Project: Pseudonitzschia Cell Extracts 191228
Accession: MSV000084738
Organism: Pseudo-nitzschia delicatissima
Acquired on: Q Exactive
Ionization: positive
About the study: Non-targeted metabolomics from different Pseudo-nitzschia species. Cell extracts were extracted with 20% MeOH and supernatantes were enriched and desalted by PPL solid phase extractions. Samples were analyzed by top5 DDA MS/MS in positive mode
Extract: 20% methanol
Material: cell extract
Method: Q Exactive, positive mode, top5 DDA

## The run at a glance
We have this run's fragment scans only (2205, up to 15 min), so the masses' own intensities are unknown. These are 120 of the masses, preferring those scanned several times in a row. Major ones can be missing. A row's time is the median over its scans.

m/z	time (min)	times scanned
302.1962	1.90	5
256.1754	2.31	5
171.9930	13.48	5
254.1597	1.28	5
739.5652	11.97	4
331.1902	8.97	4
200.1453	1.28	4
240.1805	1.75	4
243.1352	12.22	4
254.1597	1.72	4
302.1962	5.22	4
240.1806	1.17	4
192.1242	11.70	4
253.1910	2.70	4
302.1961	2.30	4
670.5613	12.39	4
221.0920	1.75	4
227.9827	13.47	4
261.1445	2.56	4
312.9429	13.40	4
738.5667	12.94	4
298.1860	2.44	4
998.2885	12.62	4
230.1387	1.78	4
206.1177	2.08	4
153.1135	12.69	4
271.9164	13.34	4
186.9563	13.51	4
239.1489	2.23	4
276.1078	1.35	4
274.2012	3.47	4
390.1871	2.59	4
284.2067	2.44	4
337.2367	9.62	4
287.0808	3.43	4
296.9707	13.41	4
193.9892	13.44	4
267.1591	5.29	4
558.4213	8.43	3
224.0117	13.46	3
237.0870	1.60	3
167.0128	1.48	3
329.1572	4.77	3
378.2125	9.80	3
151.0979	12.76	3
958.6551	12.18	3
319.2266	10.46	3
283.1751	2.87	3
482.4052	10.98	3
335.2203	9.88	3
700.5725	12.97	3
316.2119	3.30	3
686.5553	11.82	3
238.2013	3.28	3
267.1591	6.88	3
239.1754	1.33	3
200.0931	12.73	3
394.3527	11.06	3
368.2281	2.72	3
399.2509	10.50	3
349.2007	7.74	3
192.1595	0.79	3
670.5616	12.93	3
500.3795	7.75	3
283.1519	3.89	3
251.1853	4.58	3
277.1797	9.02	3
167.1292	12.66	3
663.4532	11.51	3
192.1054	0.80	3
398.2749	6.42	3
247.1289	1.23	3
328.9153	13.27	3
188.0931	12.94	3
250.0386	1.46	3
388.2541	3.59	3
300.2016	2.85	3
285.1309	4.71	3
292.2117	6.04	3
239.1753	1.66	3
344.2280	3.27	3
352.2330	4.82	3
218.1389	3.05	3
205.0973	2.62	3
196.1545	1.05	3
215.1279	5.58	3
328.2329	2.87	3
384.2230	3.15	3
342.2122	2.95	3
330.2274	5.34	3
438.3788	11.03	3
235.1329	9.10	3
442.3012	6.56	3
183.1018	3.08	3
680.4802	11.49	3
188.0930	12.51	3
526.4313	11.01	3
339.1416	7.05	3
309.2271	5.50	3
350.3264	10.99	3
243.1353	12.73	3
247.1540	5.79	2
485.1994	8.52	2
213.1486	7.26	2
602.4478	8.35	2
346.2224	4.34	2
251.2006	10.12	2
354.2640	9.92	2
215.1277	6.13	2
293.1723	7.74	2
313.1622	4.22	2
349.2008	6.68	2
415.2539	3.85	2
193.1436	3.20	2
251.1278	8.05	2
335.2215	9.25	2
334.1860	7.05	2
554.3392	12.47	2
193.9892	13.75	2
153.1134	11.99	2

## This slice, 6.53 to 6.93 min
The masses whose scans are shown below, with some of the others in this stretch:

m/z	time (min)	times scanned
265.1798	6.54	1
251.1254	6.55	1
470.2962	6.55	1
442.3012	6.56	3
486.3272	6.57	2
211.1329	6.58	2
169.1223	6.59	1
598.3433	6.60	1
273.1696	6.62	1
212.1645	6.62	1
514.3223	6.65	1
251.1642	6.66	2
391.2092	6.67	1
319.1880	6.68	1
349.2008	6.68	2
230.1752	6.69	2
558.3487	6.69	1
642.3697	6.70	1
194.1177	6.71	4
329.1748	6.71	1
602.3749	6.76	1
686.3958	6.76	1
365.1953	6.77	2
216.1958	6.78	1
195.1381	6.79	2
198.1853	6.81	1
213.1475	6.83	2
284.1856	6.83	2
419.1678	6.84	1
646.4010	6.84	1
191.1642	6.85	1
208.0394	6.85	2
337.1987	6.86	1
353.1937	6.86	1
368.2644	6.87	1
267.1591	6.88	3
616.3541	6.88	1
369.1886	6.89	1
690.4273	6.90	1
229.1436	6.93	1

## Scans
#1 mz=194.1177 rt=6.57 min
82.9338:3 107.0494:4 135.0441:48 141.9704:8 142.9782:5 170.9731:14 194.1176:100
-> Composition C11H16NO2+; not identified further. This scan alone may not settle the call. (p = 0.97).
Peak assignments: 107.0494: C7H7O+; 135.0441: C8H7O2+; 194.1176: C11H16NO2+ (precursor)

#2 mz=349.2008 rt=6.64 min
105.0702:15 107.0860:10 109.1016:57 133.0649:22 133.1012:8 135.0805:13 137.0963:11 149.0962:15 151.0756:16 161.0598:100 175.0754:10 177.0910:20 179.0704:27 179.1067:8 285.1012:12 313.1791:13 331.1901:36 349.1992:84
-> Precursor loses H2O to 331.1901. Fragments with one fitting formula: 151.0756 C9H11O2+, 149.0962 C10H13O+, 137.0963 C9H13O+, 135.0805 C9H11O+, 133.1012 C10H13+, 109.1016 C8H13+, 107.0860 C8H11+, 105.0702 C8H9+.

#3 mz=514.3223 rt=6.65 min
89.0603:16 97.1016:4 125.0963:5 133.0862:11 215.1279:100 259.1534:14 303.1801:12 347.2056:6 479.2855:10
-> C23H48NO11+; most likely C23H44O11 as [M+NH4]+. No structure assigned. (p = 0.87).
Peak assignments: 89.0603: C4H9O2+; 97.1016: C7H13+; 125.0963: C8H13O+; 133.0862: C6H13O3+; 215.1279: C11H19O4+; 479.2855: C23H43O10+
Chance of each structure for C23H44O11 [M+NH4]+: O=C(O)CCCCCCCC(=O)OCCOCCOCCOCCOCCOCCOCCO (in silico) 0.15; O=C(CCCCCCCC(=O)OCCOCCOCCOCCO)OCCOCCOCCO (in silico) 0.07; not listed 0.78

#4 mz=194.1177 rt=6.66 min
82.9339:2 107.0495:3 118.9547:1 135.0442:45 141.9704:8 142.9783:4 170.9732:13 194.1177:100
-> Composition C11H16NO2+; not identified further. This scan alone may not settle the call. (p = 0.97).
Peak assignments: 107.0495: C7H7O+; 135.0442: C8H7O2+; 194.1177: C11H16NO2+ (precursor)

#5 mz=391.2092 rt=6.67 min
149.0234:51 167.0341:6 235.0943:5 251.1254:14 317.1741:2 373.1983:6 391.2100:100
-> C20H32NaO6+; most likely C20H32O6 as [M+Na]+. No structure assigned. (p = 0.78).
Peak assignments: 149.0234: C8H5O3+; 167.0341: C8H7O4+; 235.0943: C11H16NaO4+; 251.1254: C12H20NaO4+; 373.1983: C20H30NaO5+; 391.2100: C20H32NaO6+ (precursor)

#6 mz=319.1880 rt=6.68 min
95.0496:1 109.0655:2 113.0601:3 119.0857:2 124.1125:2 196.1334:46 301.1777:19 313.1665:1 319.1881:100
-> Precursor loses H2O to 301.1777. Fragments with one fitting formula: 113.0601 C6H9O2+, 109.0655 C7H9O+.

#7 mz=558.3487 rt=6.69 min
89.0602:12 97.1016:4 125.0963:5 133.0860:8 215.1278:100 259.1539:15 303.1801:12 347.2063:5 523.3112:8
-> C25H52NO12+; most likely C25H48O12 as [M+NH4]+. No structure assigned. (p = 1.00).
Peak assignments: 89.0602: C4H9O2+; 97.1016: C7H13+; 125.0963: C8H13O+; 133.0860: C6H13O3+; 215.1278: C11H19O4+; 259.1539: C13H23O5+; 303.1801: C15H27O6+; 523.3112: C25H47O11+
Chance of each structure for C25H48O12 [M+NH4]+: O=C(O)CCCCCCCC(=O)OCCOCCOCCOCCOCCOCCOCCOCCO (in silico) 0.13; O=C(CCCCCCCC(=O)OCCOCCOCCOCCO)OCCOCCOCCOCCO (in silico) 0.09; not listed 0.78

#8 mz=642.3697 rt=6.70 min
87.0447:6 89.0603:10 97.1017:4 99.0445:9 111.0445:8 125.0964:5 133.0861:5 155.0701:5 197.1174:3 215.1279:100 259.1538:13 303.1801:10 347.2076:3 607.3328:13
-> Best ion formula, uncertain: C29H56NO14+. (p = 0.51).
Peak assignments: 87.0447: C4H7O2+; 89.0603: C4H9O2+; 97.1017: C7H13+; 99.0445: C5H7O2+; 111.0445: C6H7O2+; 125.0964: C8H13O+; 133.0861: C6H13O3+; 155.0701: C8H11O3+; 215.1279: C11H19O4+; 259.1538: C13H23O5+; 303.1801: C15H27O6+; 607.3328: C29H51O13+

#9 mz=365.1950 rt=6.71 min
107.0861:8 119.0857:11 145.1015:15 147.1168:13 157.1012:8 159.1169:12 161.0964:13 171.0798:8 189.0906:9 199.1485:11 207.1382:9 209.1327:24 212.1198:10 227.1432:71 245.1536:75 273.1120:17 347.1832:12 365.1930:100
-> Tentative formulas, best first: C20H29O6+, score 0.60. The first would be C20H28O6 as [M+H]+. Assuming C20H29O6+: fragment formulas: 245.1536 C16H21O2+, 227.1432 C16H19O+, 207.1382 C13H19O2+, 199.1485 C15H19+, 189.0906 C12H13O2+, 171.0798 C12H11O+, 161.0964 C11H13O+, 159.1169 C12H15+, 157.1012 C12H13+, 147.1168 C11H15+, 145.1015 C11H13+, 119.0857 C9H11+, 107.0861 C8H11+.

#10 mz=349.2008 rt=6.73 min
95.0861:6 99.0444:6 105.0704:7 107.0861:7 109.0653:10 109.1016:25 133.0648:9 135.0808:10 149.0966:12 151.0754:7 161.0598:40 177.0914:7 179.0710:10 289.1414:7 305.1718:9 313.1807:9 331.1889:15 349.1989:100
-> Precursor loses 2 H2O to 313.1807. Fragments with one fitting formula: 149.0966 C10H13O+, 135.0808 C9H11O+, 133.0648 C9H9O+, 109.1016 C8H13+, 109.0653 C7H9O+, 107.0861 C8H11+, 105.0704 C8H9+, 99.0444 C5H7O2+, 95.0861 C7H11+.

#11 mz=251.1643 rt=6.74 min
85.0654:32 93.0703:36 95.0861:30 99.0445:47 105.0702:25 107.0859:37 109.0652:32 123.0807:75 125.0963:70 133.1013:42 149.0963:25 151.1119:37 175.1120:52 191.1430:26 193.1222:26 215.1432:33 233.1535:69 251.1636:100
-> Composition C15H23O3+; not identified further. (p = 1.00).
Peak assignments: 85.0654: C5H9O+; 93.0703: C7H9+; 95.0861: C7H11+; 99.0445: C5H7O2+; 105.0702: C8H9+; 107.0859: C8H11+; 109.0652: C7H9O+; 123.0807: C8H11O+; 125.0963: C8H13O+; 133.1013: C10H13+; 149.0963: C10H13O+; 151.1119: C10H15O+; 175.1120: C12H15O+; 191.1430: C13H19O+; 193.1222: C12H17O2+; 215.1432: C15H19O+; 233.1535: C15H21O2+; 251.1636: C15H23O3+ (precursor)

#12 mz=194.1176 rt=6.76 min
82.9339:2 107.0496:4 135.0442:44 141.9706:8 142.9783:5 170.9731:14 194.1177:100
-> Composition C11H16NO2+; not identified further. This scan alone may not settle the call. (p = 0.97).
Peak assignments: 107.0496: C7H7O+; 135.0442: C8H7O2+; 194.1177: C11H16NO2+ (precursor)

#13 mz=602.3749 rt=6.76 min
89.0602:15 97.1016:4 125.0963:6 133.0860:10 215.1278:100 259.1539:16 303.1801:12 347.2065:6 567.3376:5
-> C27H56NO13+; most likely C27H52O13 as [M+NH4]+. No structure assigned. (p = 0.98).
Peak assignments: 89.0602: C4H9O2+; 97.1016: C7H13+; 125.0963: C8H13O+; 133.0860: C6H13O3+; 215.1278: C11H19O4+; 259.1539: C13H23O5+; 303.1801: C15H27O6+; 567.3376: C27H51O12+
Chance of each structure for C27H52O13 [M+NH4]+: O=C(O)CCCCCCCC(=O)OCCOCCOCCOCCOCCOCCOCCOCCOCCO (in silico) 0.15; O=C(CCCCCCCC(=O)OCCOCCOCCOCCOCCO)OCCOCCOCCOCCO (in silico) 0.07; not listed 0.78

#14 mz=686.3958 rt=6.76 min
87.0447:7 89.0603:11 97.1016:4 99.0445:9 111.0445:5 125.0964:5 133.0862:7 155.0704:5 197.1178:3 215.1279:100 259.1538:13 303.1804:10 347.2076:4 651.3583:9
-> C31H60NO15+; most likely C31H56O15 as [M+NH4]+. No structure assigned. (p = 0.81).
Peak assignments: 87.0447: C4H7O2+; 89.0603: C4H9O2+; 99.0445: C5H7O2+; 111.0445: C6H7O2+; 125.0964: C8H13O+; 133.0862: C6H13O3+; 155.0704: C8H11O3+; 215.1279: C11H19O4+; 259.1538: C13H23O5+; 303.1804: C15H27O6+; 651.3583: C31H55O14+

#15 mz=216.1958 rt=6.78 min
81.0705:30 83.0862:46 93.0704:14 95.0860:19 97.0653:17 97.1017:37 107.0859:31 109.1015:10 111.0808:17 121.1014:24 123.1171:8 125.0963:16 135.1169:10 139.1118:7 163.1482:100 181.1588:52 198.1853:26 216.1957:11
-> Composition C12H26NO2+; not identified further. (p = 1.00).
Peak assignments: 81.0705: C6H9+; 83.0862: C6H11+; 93.0704: C7H9+; 95.0860: C7H11+; 97.0653: C6H9O+; 97.1017: C7H13+; 107.0859: C8H11+; 109.1015: C8H13+; 111.0808: C7H11O+; 121.1014: C9H13+; 123.1171: C9H15+; 135.1169: C10H15+; 139.1118: C9H15O+; 163.1482: C12H19+; 181.1588: C12H21O+; 198.1853: C12H24NO+; 216.1957: C12H26NO2+ (precursor)

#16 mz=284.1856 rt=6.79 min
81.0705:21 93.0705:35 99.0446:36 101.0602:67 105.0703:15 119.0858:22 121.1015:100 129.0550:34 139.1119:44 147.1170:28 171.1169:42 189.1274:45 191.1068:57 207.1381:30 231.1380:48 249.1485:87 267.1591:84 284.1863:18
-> Composition C15H26NO4+; not identified further. (p = 1.00).
Peak assignments: 81.0705: C6H9+; 93.0705: C7H9+; 99.0446: C5H7O2+; 101.0602: C5H9O2+; 105.0703: C8H9+; 119.0858: C9H11+; 121.1015: C9H13+; 129.0550: C6H9O3+; 139.1119: C9H15O+; 147.1170: C11H15+; 171.1169: C13H15+; 189.1274: C13H17O+; 191.1068: C12H15O2+; 207.1381: C13H19O2+; 231.1380: C15H19O2+; 249.1485: C15H21O3+; 267.1591: C15H23O4+; 284.1863: C15H26NO4+ (precursor)

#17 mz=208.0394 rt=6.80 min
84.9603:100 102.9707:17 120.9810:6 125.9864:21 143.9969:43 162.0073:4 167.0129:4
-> Probably not a sample metabolite as such: calcium adduct ion, CaC7H10N3O2+. (p = 0.80)

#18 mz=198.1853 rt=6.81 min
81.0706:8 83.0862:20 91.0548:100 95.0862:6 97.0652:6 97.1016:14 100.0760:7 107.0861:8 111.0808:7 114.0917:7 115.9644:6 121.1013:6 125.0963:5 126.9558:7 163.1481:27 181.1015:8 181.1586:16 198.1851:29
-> Composition C12H24NO+; not identified further. (p = 0.99).
Peak assignments: 81.0706: C6H9+; 83.0862: C6H11+; 91.0548: C7H7+; 95.0862: C7H11+; 97.0652: C6H9O+; 97.1016: C7H13+; 100.0760: C5H10NO+; 107.0861: C8H11+; 111.0808: C7H11O+; 114.0917: C6H12NO+; 121.1013: C9H13+; 125.0963: C8H13O+; 163.1481: C12H19+; 181.1586: C12H21O+; 198.1851: C12H24NO+ (precursor)

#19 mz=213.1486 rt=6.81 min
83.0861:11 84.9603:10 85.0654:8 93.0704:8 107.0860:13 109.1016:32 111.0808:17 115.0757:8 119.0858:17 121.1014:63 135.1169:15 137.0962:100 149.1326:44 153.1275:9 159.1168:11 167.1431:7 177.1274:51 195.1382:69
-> C12H21O3+; most likely C12H20O3 as [M+H]+. No structure assigned. (p = 0.94).
Peak assignments: 83.0861: C6H11+; 85.0654: C5H9O+; 93.0704: C7H9+; 107.0860: C8H11+; 109.1016: C8H13+; 111.0808: C7H11O+; 115.0757: C6H11O2+; 119.0858: C9H11+; 121.1014: C9H13+; 135.1169: C10H15+; 137.0962: C9H13O+; 149.1326: C11H17+; 153.1275: C10H17O+; 159.1168: C12H15+; 167.1431: C11H19O+; 177.1274: C12H17O+; 195.1382: C12H19O2+

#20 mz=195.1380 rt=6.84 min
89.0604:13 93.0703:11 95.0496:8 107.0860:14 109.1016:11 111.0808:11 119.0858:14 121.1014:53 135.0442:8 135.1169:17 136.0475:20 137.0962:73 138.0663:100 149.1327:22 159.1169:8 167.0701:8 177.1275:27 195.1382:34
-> C12H19O2+; most likely C12H18O2 as [M+H]+. No structure assigned. (p = 0.86).
Peak assignments: 93.0703: C7H9+; 95.0496: C6H7O+; 107.0860: C8H11+; 109.1016: C8H13+; 111.0808: C7H11O+; 119.0858: C9H11+; 121.1014: C9H13+; 135.1169: C10H15+; 137.0962: C9H13O+; 149.1327: C11H17+; 159.1169: C12H15+; 177.1275: C12H17O+; 195.1382: C12H19O2+ (precursor)

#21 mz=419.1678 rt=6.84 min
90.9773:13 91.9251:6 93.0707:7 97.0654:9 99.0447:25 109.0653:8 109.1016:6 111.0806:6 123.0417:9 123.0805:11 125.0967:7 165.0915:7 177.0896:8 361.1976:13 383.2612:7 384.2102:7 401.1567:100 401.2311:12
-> C20H28NaO8+; most likely C20H28O8 as [M+Na]+. No structure assigned.

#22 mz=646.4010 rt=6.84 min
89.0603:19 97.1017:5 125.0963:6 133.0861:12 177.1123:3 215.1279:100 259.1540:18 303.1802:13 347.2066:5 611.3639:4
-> C29H60NO14+; most likely C29H56O14 as [M+NH4]+. No structure assigned. (p = 0.99).
Peak assignments: 89.0603: C4H9O2+; 97.1017: C7H13+; 125.0963: C8H13O+; 133.0861: C6H13O3+; 215.1279: C11H19O4+; 259.1540: C13H23O5+; 303.1802: C15H27O6+; 347.2066: C17H31O7+; 611.3639: C29H55O13+
Chance of each structure for C29H56O14 [M+NH4]+: O=C(O)CCCCCCCC(=O)OCCOCCOCCOCCOCCOCCOCCOCCOCCOCCO (in silico) 0.16; not listed 0.84

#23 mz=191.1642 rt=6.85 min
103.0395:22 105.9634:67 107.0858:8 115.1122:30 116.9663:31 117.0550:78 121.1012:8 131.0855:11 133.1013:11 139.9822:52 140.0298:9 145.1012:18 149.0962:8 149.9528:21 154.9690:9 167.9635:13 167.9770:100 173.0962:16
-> Best ion formula, uncertain: C10H23O3+. Some main peaks are unassigned, so the spectrum may be mixed.

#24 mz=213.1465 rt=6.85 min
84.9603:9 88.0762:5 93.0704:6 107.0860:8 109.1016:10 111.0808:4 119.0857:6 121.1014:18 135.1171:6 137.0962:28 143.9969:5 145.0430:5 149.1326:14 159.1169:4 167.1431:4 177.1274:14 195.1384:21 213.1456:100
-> Fragments with one fitting formula: 137.0962 C9H13O+.

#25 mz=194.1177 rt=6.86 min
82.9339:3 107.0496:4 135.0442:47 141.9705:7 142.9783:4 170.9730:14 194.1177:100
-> Composition C11H16NO2+; not identified further. This scan alone may not settle the call. (p = 0.97).
Peak assignments: 107.0496: C7H7O+; 135.0442: C8H7O2+; 194.1177: C11H16NO2+ (precursor)

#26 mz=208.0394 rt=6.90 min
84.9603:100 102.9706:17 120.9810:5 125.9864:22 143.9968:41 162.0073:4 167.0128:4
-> Probably not a sample metabolite as such: calcium adduct ion, CaC7H10N3O2+. (p = 0.80)

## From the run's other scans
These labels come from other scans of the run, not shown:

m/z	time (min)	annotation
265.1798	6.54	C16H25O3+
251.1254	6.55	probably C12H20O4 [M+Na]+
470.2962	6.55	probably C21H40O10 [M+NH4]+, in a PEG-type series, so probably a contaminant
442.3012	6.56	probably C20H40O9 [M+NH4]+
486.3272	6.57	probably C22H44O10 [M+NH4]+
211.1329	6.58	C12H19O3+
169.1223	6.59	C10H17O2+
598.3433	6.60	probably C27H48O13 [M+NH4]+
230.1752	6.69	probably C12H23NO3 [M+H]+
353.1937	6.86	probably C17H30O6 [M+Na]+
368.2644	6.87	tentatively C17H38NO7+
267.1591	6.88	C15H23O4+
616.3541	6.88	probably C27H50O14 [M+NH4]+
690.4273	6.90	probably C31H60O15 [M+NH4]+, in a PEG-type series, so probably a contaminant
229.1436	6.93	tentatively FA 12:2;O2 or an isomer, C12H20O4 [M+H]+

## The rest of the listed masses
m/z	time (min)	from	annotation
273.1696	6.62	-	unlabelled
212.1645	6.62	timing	probably [M+H-H2O]+ of the molecule that gives 230.1752 (C12H23NO3)
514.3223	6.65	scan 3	probably C23H44O11 [M+NH4]+, in a PEG-type series, so probably a contaminant
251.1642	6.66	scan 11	C15H23O3+
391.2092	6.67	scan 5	probably C20H32O6 [M+Na]+
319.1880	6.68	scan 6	unlabelled
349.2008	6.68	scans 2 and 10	unlabelled
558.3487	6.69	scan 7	probably C25H48O12 [M+NH4]+, in a PEG-type series, so probably a contaminant
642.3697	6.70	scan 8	tentatively C29H56NO14+
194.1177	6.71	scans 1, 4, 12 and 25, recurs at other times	probably C11H16NO2+ (perhaps background, or a peak's tail)
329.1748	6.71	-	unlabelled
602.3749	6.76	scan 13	probably C27H52O13 [M+NH4]+, in a PEG-type series, so probably a contaminant
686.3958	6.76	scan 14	probably C31H56O15 [M+NH4]+
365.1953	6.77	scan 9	unlabelled
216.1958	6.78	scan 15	C12H26NO2+
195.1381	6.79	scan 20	probably C12H18O2 [M+H]+
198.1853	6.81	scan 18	C12H24NO+
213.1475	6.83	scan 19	probably C12H20O3 [M+H]+
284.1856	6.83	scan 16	C15H26NO4+
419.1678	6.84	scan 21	probably C20H28O8 [M+Na]+
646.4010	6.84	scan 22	probably C29H56O14 [M+NH4]+, in a PEG-type series, so probably a contaminant
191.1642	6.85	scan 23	tentatively C10H23O3+ (the spectrum may be mixed)
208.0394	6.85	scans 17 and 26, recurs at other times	probably a calcium adduct ion (perhaps background, or a peak's tail)
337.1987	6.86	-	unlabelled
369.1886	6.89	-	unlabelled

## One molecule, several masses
- At 6.69 min, 2 masses probably come from one molecule, C12H23NO3: 230.1752 [M+H]+ and 212.1645 [M+H-H2O]+.